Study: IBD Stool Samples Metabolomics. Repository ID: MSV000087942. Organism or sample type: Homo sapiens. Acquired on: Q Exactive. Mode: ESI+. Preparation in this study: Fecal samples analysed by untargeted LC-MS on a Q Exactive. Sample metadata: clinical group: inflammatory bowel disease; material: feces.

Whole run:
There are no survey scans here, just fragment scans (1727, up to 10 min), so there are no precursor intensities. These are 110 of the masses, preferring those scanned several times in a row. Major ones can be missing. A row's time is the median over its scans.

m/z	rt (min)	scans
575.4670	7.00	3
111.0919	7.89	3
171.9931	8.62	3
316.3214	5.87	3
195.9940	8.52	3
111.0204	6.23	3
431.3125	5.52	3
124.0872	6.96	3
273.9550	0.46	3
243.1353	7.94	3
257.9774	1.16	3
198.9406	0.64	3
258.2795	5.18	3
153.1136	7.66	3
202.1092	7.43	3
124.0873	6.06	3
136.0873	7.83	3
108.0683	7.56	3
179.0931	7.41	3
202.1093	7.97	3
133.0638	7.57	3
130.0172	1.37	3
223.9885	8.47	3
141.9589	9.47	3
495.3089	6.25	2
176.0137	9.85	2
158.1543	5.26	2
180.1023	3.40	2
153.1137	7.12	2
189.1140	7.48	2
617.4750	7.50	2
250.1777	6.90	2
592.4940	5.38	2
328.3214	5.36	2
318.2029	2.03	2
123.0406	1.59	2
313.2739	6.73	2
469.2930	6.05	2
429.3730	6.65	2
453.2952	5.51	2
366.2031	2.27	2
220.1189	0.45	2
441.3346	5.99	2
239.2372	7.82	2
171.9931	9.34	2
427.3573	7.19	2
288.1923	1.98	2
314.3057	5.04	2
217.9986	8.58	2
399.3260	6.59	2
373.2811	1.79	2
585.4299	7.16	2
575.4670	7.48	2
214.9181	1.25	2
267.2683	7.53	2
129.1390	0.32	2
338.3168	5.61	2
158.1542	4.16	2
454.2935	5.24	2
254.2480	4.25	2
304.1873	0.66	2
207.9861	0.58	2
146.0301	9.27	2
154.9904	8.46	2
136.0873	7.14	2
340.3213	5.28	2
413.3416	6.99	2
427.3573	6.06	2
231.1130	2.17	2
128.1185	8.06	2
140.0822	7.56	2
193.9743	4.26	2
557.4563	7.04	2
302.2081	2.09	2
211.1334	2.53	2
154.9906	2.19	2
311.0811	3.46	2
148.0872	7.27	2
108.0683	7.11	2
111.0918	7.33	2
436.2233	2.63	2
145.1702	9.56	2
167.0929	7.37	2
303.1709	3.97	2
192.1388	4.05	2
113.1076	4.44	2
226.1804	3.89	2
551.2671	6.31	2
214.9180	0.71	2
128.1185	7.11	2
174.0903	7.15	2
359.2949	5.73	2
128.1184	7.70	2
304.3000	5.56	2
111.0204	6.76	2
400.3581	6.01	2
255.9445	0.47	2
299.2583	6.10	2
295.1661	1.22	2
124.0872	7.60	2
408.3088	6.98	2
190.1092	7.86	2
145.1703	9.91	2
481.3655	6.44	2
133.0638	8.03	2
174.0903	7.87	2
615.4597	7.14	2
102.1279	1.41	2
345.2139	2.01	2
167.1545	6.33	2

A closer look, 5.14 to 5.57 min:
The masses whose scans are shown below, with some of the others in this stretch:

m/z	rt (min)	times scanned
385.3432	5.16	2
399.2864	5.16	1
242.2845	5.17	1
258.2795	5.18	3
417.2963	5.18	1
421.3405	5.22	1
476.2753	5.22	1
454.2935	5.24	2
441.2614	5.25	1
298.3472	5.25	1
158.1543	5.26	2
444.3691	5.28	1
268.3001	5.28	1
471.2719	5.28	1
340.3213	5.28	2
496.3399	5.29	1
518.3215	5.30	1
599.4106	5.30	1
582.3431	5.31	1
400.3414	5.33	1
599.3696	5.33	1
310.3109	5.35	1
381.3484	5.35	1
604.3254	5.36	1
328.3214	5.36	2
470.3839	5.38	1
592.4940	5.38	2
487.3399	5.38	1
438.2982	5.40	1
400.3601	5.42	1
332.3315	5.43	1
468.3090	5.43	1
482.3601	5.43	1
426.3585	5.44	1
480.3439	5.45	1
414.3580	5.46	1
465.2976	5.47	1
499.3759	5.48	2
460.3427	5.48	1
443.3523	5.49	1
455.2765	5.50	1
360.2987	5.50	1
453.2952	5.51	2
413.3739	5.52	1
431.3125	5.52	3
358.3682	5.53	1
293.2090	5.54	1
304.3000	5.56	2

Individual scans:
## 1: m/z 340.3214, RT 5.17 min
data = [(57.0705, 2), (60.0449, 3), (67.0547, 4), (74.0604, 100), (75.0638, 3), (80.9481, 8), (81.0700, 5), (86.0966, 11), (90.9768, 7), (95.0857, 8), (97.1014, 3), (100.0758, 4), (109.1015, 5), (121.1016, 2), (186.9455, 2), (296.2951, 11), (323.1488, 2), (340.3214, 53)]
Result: Ion formula C21H42NO2+; adduct and structure open. Confidence 0.96.
Peak formulas, by exact mass: 67.0547 C5H7+; 74.0604 C3H8NO+; 81.0700 C6H9+; 86.0966 C5H12N+; 95.0857 C7H11+; 100.0758 C5H10NO+; 109.1015 C8H13+; 296.2951 C19H38NO+ (C2H4O lost); 340.3214 C21H42NO2+ (precursor)

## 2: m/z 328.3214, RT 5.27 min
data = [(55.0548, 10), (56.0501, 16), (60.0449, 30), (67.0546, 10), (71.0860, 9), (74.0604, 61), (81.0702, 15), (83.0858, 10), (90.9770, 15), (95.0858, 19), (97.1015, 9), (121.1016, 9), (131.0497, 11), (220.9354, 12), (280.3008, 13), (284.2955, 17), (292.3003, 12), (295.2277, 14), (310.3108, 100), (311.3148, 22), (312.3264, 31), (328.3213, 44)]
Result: Ion C20H42NO2+, likely [M+H]+ of C20H41NO2; structure open. Confidence 0.82.
Peak formulas, by exact mass: 55.0548 C4H7+; 56.0501 C3H6N+; 60.0449 C2H6NO+; 67.0546 C5H7+; 71.0860 C5H11+; 74.0604 C3H8NO+; 81.0702 C6H9+; 83.0858 C6H11+; 95.0858 C7H11+; 97.1015 C7H13+; 121.1016 C9H13+; 280.3008 C19H38N+ (CH4O2 lost); 284.2955 C18H38NO+ (C2H4O lost); 292.3003 C20H38N+ (2 H2O lost); 310.3108 C20H40NO+ (H2O lost); 328.3213 C20H42NO2+ (precursor)

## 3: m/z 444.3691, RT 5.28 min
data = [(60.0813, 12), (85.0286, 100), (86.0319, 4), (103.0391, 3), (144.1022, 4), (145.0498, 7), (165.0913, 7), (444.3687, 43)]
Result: [M+H]+ of CAR 18:0;O, C25H49NO5 (rule-based lipid annotation).
Peak formulas, by exact mass: 60.0813 C3H10N+; 85.0286 C4H5O2+; 144.1022 C7H14NO2+; 145.0498 C6H9O4+; 165.0913 C10H13O2+; 444.3687 C25H50NO5+ (precursor)

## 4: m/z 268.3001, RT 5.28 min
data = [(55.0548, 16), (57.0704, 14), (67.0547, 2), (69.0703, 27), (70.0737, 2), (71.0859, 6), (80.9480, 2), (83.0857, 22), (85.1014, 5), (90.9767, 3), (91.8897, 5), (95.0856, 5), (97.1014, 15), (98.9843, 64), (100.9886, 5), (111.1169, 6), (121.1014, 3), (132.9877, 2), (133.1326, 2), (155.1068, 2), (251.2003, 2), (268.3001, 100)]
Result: Ion formula C18H38N+; adduct and structure open. Confidence 0.99.
Peak formulas, by exact mass: 55.0548 C4H7+; 57.0704 C4H9+; 69.0703 C5H9+ (C13H29N lost); 71.0859 C5H11+ (C13H27N lost); 83.0857 C6H11+ (C12H27N lost); 85.1014 C6H13+ (C12H25N lost); 95.0856 C7H11+; 97.1014 C7H13+ (C11H25N lost); 111.1169 C8H15+ (C10H23N lost); 268.3001 C18H38N+ (precursor)

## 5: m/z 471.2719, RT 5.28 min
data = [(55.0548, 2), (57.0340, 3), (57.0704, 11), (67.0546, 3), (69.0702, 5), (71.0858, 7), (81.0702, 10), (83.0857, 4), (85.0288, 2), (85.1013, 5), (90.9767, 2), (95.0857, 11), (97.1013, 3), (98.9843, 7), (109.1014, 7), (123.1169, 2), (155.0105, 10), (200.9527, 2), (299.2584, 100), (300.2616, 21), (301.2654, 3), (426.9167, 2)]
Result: Lipid LPG 15:0 (C21H43O9P, [M+H]+); chains and positions are not fixed. Confidence 0.92.
Peak formulas, by exact mass: 57.0704 C4H9+; 69.0702 C5H9+; 71.0858 C5H11+; 81.0702 C6H9+; 85.1013 C6H13+; 95.0857 C7H11+; 98.9843 H4O4P+; 109.1014 C8H13+; 155.0105 C3H8O5P+; 299.2584 C18H35O3+ (C3H9O6P lost)

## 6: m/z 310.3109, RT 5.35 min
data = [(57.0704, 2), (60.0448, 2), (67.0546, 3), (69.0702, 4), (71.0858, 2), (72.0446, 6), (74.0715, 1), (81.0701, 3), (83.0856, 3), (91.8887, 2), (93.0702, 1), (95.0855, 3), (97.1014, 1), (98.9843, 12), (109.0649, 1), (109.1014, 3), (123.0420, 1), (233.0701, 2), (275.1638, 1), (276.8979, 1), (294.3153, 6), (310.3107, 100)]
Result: Comes out with scan 2, and together they fit one molecule, C20H41NO2, as [M+H]+ there and [M+H-H2O]+ here. That would make the ion C20H40NO+.
Peak formulas, by exact mass: 57.0704 C4H9+; 60.0448 C2H6NO+; 67.0546 C5H7+; 69.0702 C5H9+; 71.0858 C5H11+; 72.0446 C3H6NO+; 81.0701 C6H9+; 83.0856 C6H11+; 93.0702 C7H9+; 95.0855 C7H11+; 97.1014 C7H13+; 109.0649 C7H9O+; 109.1014 C8H13+; 310.3107 C20H40NO+ (precursor)

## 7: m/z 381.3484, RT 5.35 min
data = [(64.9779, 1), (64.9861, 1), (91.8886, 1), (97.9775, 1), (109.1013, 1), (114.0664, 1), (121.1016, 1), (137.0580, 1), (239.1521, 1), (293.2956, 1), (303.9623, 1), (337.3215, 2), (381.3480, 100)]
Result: Best ion formula, uncertain: C23H45N2O2+. This ion alone may not settle the call.

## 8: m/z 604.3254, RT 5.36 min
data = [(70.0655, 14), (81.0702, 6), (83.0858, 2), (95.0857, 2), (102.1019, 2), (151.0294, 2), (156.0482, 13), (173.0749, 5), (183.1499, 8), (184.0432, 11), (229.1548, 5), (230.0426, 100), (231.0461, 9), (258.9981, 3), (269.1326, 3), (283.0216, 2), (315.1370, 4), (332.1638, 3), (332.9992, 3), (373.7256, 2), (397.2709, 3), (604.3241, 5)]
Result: Small ions: 81.0702 C6H9+, 70.0655 C4H8N+.

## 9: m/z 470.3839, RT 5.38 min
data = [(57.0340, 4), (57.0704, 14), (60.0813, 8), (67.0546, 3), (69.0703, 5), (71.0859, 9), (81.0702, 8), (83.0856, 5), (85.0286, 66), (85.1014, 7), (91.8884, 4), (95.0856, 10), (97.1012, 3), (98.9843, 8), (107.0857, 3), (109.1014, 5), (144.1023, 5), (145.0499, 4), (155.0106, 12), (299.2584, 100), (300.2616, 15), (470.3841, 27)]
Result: Fragments are those of a acylcarnitine. Mass fits CAR 20:1;O, C27H51NO5, as [M+H]+.
Peak formulas, by exact mass: 57.0340 C3H5O+; 57.0704 C4H9+; 60.0813 C3H10N+; 69.0703 C5H9+; 71.0859 C5H11+; 81.0702 C6H9+; 83.0856 C6H11+; 85.0286 C4H5O2+; 85.1014 C6H13+; 95.0856 C7H11+; 109.1014 C8H13+; 144.1023 C7H14NO2+; 299.2584 C18H35O3+ (C9H17NO2 lost); 470.3841 C27H52NO5+ (precursor)

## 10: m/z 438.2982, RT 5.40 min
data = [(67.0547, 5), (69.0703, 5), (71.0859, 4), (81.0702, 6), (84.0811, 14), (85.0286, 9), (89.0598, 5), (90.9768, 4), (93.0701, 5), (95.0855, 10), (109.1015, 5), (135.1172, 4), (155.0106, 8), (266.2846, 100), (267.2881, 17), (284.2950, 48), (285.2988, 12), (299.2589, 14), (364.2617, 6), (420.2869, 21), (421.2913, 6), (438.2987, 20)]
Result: C21H44NO6P, [M+H]+: LPE O-16:1 or an isomer (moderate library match). Compound class: ether lysophosphatidylethanolamine.
Peak formulas, by exact mass: 81.0702 C6H9+; 84.0811 C5H10N+; 95.0855 C7H11+; 155.0106 C3H8O5P+; 266.2846 C18H36N+ (C3H9O6P lost); 284.2950 C18H38NO+ (C3H7O5P lost); 364.2617 C18H39NO4P+ (C3H6O2 lost); 420.2869 C21H43NO5P+ (H2O lost); 438.2987 C21H45NO6P+ (precursor)

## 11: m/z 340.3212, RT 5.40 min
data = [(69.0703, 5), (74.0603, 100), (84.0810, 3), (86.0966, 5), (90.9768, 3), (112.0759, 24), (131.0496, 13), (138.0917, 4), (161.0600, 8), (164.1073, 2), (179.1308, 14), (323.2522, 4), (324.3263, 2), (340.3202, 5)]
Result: Ion C21H42NO2+, likely [M+H]+ of C21H41NO2; structure open. Confidence 0.70.
Peak formulas, by exact mass: 69.0703 C5H9+; 74.0603 C3H8NO+; 86.0966 C5H12N+; 112.0759 C6H10NO+; 138.0917 C8H12NO+; 340.3202 C21H42NO2+ (precursor)

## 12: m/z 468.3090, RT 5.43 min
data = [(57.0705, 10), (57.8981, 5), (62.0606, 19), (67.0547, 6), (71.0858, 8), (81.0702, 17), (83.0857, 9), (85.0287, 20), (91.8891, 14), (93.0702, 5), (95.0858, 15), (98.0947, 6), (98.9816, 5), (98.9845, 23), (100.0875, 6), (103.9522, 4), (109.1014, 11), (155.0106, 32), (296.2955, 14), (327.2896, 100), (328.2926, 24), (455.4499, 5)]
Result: Level 3: LPE 17:0 | C22H46NO7P | [M+H]+.
Peak formulas, by exact mass: 57.0705 C4H9+; 62.0606 C2H8NO+; 67.0547 C5H7+; 71.0858 C5H11+; 81.0702 C6H9+; 83.0857 C6H11+; 85.0287 C4H5O2+; 93.0702 C7H9+; 95.0858 C7H11+; 98.9845 H4O4P+; 109.1014 C8H13+; 155.0106 C3H8O5P+; 296.2955 C19H38NO+ (C3H9O6P lost); 327.2896 C20H39O3+ (C2H8NO4P lost)

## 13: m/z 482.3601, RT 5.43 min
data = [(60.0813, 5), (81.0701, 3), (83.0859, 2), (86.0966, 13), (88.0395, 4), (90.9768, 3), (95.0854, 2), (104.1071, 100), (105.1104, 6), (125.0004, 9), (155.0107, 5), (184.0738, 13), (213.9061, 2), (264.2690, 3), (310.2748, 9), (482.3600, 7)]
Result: [M+H]+ of LPC O-16:0, C24H52NO6P; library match, given at the level the spectrum supports.
Peak formulas, by exact mass: 60.0813 C3H10N+; 86.0966 C5H12N+; 104.1071 C5H14NO+; 125.0004 C2H6O4P+; 184.0738 C5H15NO4P+; 482.3600 C24H53NO6P+ (precursor)

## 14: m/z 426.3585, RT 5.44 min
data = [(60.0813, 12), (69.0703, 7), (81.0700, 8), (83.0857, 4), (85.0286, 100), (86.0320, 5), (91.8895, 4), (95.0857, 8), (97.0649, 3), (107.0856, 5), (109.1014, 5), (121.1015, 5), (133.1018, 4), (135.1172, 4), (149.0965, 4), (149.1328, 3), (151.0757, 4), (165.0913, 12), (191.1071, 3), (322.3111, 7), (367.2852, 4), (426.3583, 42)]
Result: Level 3: CAR 18:1 | C25H47NO4 | [M+H]+.
Peak formulas, by exact mass: 60.0813 C3H10N+; 69.0703 C5H9+; 81.0700 C6H9+; 83.0857 C6H11+; 85.0286 C4H5O2+; 95.0857 C7H11+; 107.0856 C8H11+; 109.1014 C8H13+; 121.1015 C9H13+; 135.1172 C10H15+; 151.0757 C9H11O2+; 165.0913 C10H13O2+; 322.3111 C21H40NO+ (C4H8O3 lost); 426.3583 C25H48NO4+ (precursor)

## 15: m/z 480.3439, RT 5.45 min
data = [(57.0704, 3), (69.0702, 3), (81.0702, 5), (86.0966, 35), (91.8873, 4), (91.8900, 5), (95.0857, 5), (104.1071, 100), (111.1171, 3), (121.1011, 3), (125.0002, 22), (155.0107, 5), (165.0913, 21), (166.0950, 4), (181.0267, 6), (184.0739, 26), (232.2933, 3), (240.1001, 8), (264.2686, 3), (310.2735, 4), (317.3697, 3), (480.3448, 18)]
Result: Ion C24H51NO6P+, likely [M+H]+ of C24H50NO6P; structure open. Confidence 0.91. Class: Glycerophospholipids.
Peak formulas, by exact mass: 81.0702 C6H9+; 86.0966 C5H12N+; 95.0857 C7H11+; 104.1071 C5H14NO+; 125.0002 C2H6O4P+; 155.0107 C3H8O5P+; 165.0913 C10H13O2+; 181.0267 C5H10O5P+; 184.0739 C5H15NO4P+; 240.1001 C8H19NO5P+; 480.3448 C24H51NO6P+ (precursor)

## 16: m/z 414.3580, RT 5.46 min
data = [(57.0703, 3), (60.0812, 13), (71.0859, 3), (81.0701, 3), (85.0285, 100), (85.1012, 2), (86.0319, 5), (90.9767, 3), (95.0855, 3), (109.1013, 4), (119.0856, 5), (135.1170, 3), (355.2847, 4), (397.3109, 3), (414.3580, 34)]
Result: Level 3: CAR 17:0 | C24H47NO4 | [M+H]+.
Peak formulas, by exact mass: 60.0812 C3H10N+; 85.0285 C4H5O2+; 119.0856 C9H11+; 355.2847 C21H39O4+ (C3H9N lost); 414.3580 C24H48NO4+ (precursor)

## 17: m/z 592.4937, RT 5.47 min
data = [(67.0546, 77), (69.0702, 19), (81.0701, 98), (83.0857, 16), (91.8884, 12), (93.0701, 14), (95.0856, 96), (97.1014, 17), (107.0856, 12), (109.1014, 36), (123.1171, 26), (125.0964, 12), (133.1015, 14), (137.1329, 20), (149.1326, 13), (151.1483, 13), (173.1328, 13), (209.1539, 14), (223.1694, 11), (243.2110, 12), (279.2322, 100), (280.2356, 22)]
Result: Ion C36H66NO5+, likely [M+NH4]+ of C36H62O5; structure open. Confidence 0.87.
Peak formulas, by exact mass: 67.0546 C5H7+; 69.0702 C5H9+; 81.0701 C6H9+; 83.0857 C6H11+; 93.0701 C7H9+; 95.0856 C7H11+; 97.1014 C7H13+; 107.0856 C8H11+; 109.1014 C8H13+; 123.1171 C9H15+; 125.0964 C8H13O+; 133.1015 C10H13+; 137.1329 C10H17+; 149.1326 C11H17+; 151.1483 C11H19+; 173.1328 C13H17+; 209.1539 C13H21O2+; 223.1694 C14H23O2+; 243.2110 C18H27+; 279.2322 C18H31O2+

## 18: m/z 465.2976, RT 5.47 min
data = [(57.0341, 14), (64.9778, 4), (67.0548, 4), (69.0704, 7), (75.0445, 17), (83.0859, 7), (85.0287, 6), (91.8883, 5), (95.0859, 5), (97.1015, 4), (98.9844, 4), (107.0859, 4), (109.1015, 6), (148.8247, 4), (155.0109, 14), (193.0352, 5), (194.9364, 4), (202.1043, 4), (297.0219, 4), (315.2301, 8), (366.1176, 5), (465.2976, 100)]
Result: Ion C28H42NaO4+, likely [M+Na]+ of C28H42O4; structure open. Confidence 0.92. Class: Prenol lipids. This ion alone may not settle the call.
Peak formulas, by exact mass: 57.0341 C3H5O+; 67.0548 C5H7+; 69.0704 C5H9+; 75.0445 C3H7O2+; 83.0859 C6H11+; 85.0287 C4H5O2+; 95.0859 C7H11+; 97.1015 C7H13+; 107.0859 C8H11+; 109.1015 C8H13+; 315.2301 C19H32NaO2+ (C9H10O2 lost); 465.2976 C28H42NaO4+ (precursor)

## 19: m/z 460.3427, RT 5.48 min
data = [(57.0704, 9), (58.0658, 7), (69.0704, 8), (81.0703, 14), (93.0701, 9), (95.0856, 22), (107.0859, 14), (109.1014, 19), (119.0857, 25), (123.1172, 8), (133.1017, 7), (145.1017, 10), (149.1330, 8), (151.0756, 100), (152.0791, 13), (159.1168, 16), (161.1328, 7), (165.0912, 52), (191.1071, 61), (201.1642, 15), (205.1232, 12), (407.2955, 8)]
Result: Appears at about the same time as scan 18, and the two masses fit one molecule, C28H42O4, as [M+Na]+ there and [M+NH4]+ here. That would make the ion C28H46NO4+.
Peak formulas, by exact mass: 57.0704 C4H9+; 69.0704 C5H9+; 81.0703 C6H9+; 93.0701 C7H9+; 95.0856 C7H11+; 107.0859 C8H11+; 109.1014 C8H13+; 119.0857 C9H11+; 123.1172 C9H15+; 133.1017 C10H13+; 145.1017 C11H13+; 149.1330 C11H17+; 151.0756 C9H11O2+; 159.1168 C12H15+; 161.1328 C12H17+; 165.0912 C10H13O2+; 191.1071 C12H15O2+; 201.1642 C15H21+; 205.1232 C13H17O2+; 407.2955 C28H39O2+ (2 H2O + NH3 lost)

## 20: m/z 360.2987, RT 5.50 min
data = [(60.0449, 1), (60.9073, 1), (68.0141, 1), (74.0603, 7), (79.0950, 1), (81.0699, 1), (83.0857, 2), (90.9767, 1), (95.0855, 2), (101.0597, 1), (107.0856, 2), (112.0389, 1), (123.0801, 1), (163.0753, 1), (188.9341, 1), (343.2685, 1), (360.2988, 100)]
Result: Small ions: 107.0856 C8H11+, 101.0597 C5H9O2+, 95.0855 C7H11+, 83.0857 C6H11+, 81.0699 C6H9+, 74.0603 C3H8NO+, 60.0449 C2H6NO+. Tentative formulas, best first: C20H39N3NaO+, score 0.12.

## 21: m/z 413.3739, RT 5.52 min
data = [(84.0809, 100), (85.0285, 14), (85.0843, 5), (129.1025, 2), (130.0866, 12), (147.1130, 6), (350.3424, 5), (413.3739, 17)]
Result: Level 2: Lys-C18:0 | C24H48N2O3 | [M+H]+ | CCCCCCCCCCCCCCCCCC(=O)NC(CCCCN)C(=O)O Chain, branch and double-bond positions are not determined.
Peak formulas, by exact mass: 84.0809 C5H10N+; 129.1025 C6H13N2O+; 130.0866 C6H12NO2+; 147.1130 C6H15N2O2+; 413.3739 C24H49N2O3+ (precursor)

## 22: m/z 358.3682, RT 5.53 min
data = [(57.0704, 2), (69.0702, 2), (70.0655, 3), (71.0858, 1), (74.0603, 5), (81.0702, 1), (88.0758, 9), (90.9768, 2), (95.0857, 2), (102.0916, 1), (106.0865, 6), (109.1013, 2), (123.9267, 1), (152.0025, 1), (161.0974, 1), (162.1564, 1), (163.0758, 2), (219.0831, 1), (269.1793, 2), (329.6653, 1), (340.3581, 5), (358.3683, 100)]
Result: Ion formula C22H48NO2+; adduct and structure open. Confidence 1.00.
Peak formulas, by exact mass: 57.0704 C4H9+; 69.0702 C5H9+; 71.0858 C5H11+; 81.0702 C6H9+; 95.0857 C7H11+; 109.1013 C8H13+; 340.3581 C22H46NO+ (H2O lost); 358.3683 C22H48NO2+ (precursor)

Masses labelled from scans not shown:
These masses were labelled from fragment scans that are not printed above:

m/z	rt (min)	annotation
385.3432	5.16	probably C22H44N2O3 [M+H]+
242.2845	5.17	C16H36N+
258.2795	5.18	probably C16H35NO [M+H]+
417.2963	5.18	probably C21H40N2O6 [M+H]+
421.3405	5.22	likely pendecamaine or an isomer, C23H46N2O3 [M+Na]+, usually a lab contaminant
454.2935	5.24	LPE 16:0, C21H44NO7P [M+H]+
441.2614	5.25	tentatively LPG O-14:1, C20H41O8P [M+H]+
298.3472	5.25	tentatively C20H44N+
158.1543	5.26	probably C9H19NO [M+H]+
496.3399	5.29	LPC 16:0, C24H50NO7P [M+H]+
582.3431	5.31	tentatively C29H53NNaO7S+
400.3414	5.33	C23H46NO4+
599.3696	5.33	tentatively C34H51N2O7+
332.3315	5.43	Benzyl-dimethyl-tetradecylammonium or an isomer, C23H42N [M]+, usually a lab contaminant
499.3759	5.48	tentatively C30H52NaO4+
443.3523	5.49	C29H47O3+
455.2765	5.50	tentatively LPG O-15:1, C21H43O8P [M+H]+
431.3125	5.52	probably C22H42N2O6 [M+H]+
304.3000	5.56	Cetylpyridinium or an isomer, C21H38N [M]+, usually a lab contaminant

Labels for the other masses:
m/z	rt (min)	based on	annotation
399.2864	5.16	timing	probably [M+H-H2O]+ of the molecule that gives 417.2963 (C21H40N2O6)
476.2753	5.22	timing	probably [M+Na]+ of the molecule that gives 454.2935 (LPE 16:0)
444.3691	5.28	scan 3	CAR 18:0;O, C25H49NO5 [M+H]+
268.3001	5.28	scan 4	C18H38N+
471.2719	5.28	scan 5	LPG 15:0, C21H43O9P [M+H]+
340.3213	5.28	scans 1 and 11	probably C21H41NO2 [M+H]+
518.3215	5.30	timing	probably [M+Na]+ of the molecule that gives 496.3399 (LPC 16:0)
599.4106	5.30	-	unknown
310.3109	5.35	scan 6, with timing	probably [M+H-H2O]+ of the molecule that gives 328.3214 (C20H41NO2)
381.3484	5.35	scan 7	tentatively C23H45N2O2+
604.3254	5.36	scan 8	unknown
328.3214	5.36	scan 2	probably C20H41NO2 [M+H]+
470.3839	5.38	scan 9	CAR 20:1;O, C27H51NO5 [M+H]+
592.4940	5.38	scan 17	probably C36H62O5 [M+NH4]+
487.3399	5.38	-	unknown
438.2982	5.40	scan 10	tentatively LPE O-16:1 or an isomer, C21H44NO6P [M+H]+
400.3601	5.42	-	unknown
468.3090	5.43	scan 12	LPE 17:0, C22H46NO7P [M+H]+
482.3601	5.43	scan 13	putatively LPC O-16:0, C24H52NO6P [M+H]+
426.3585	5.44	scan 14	CAR 18:1, C25H47NO4 [M+H]+
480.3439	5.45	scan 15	probably C24H50NO6P [M+H]+
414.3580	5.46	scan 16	CAR 17:0, C24H47NO4 [M+H]+
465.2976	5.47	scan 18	probably C28H42O4 [M+Na]+
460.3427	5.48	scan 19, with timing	probably [M+NH4]+ of the molecule that gives 465.2976 (C28H42O4)
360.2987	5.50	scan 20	unknown
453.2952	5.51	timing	probably [M+Na]+ of the molecule that gives 431.3125 (C22H42N2O6)
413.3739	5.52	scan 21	putatively Lys-C18:0 or an isomer, C24H48N2O3 [M+H]+
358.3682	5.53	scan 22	C22H48NO2+
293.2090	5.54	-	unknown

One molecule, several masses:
- At 5.18 min, 2 masses probably come from one molecule, C21H40N2O6: 417.2963 [M+H]+ and 399.2864 [M+H-H2O]+.
- At 5.24 min, 2 masses probably come from one molecule, LPE 16:0 (C21H44NO7P): 454.2935 [M+H]+ and 476.2753 [M+Na]+.
- At 5.29 min, 2 masses probably come from one molecule, LPC 16:0 (C24H50NO7P): 496.3399 [M+H]+ and 518.3215 [M+Na]+.
- At 5.36 min, 2 masses probably come from one molecule, C20H41NO2: 328.3214 [M+H]+ and 310.3109 [M+H-H2O]+.
- At 5.47 min, 2 masses probably come from one molecule, C28H42O4: 465.2976 [M+Na]+ and 460.3427 [M+NH4]+.
- At 5.52 min, 2 masses probably come from one molecule, C22H42N2O6: 431.3125 [M+H]+ and 453.2952 [M+Na]+.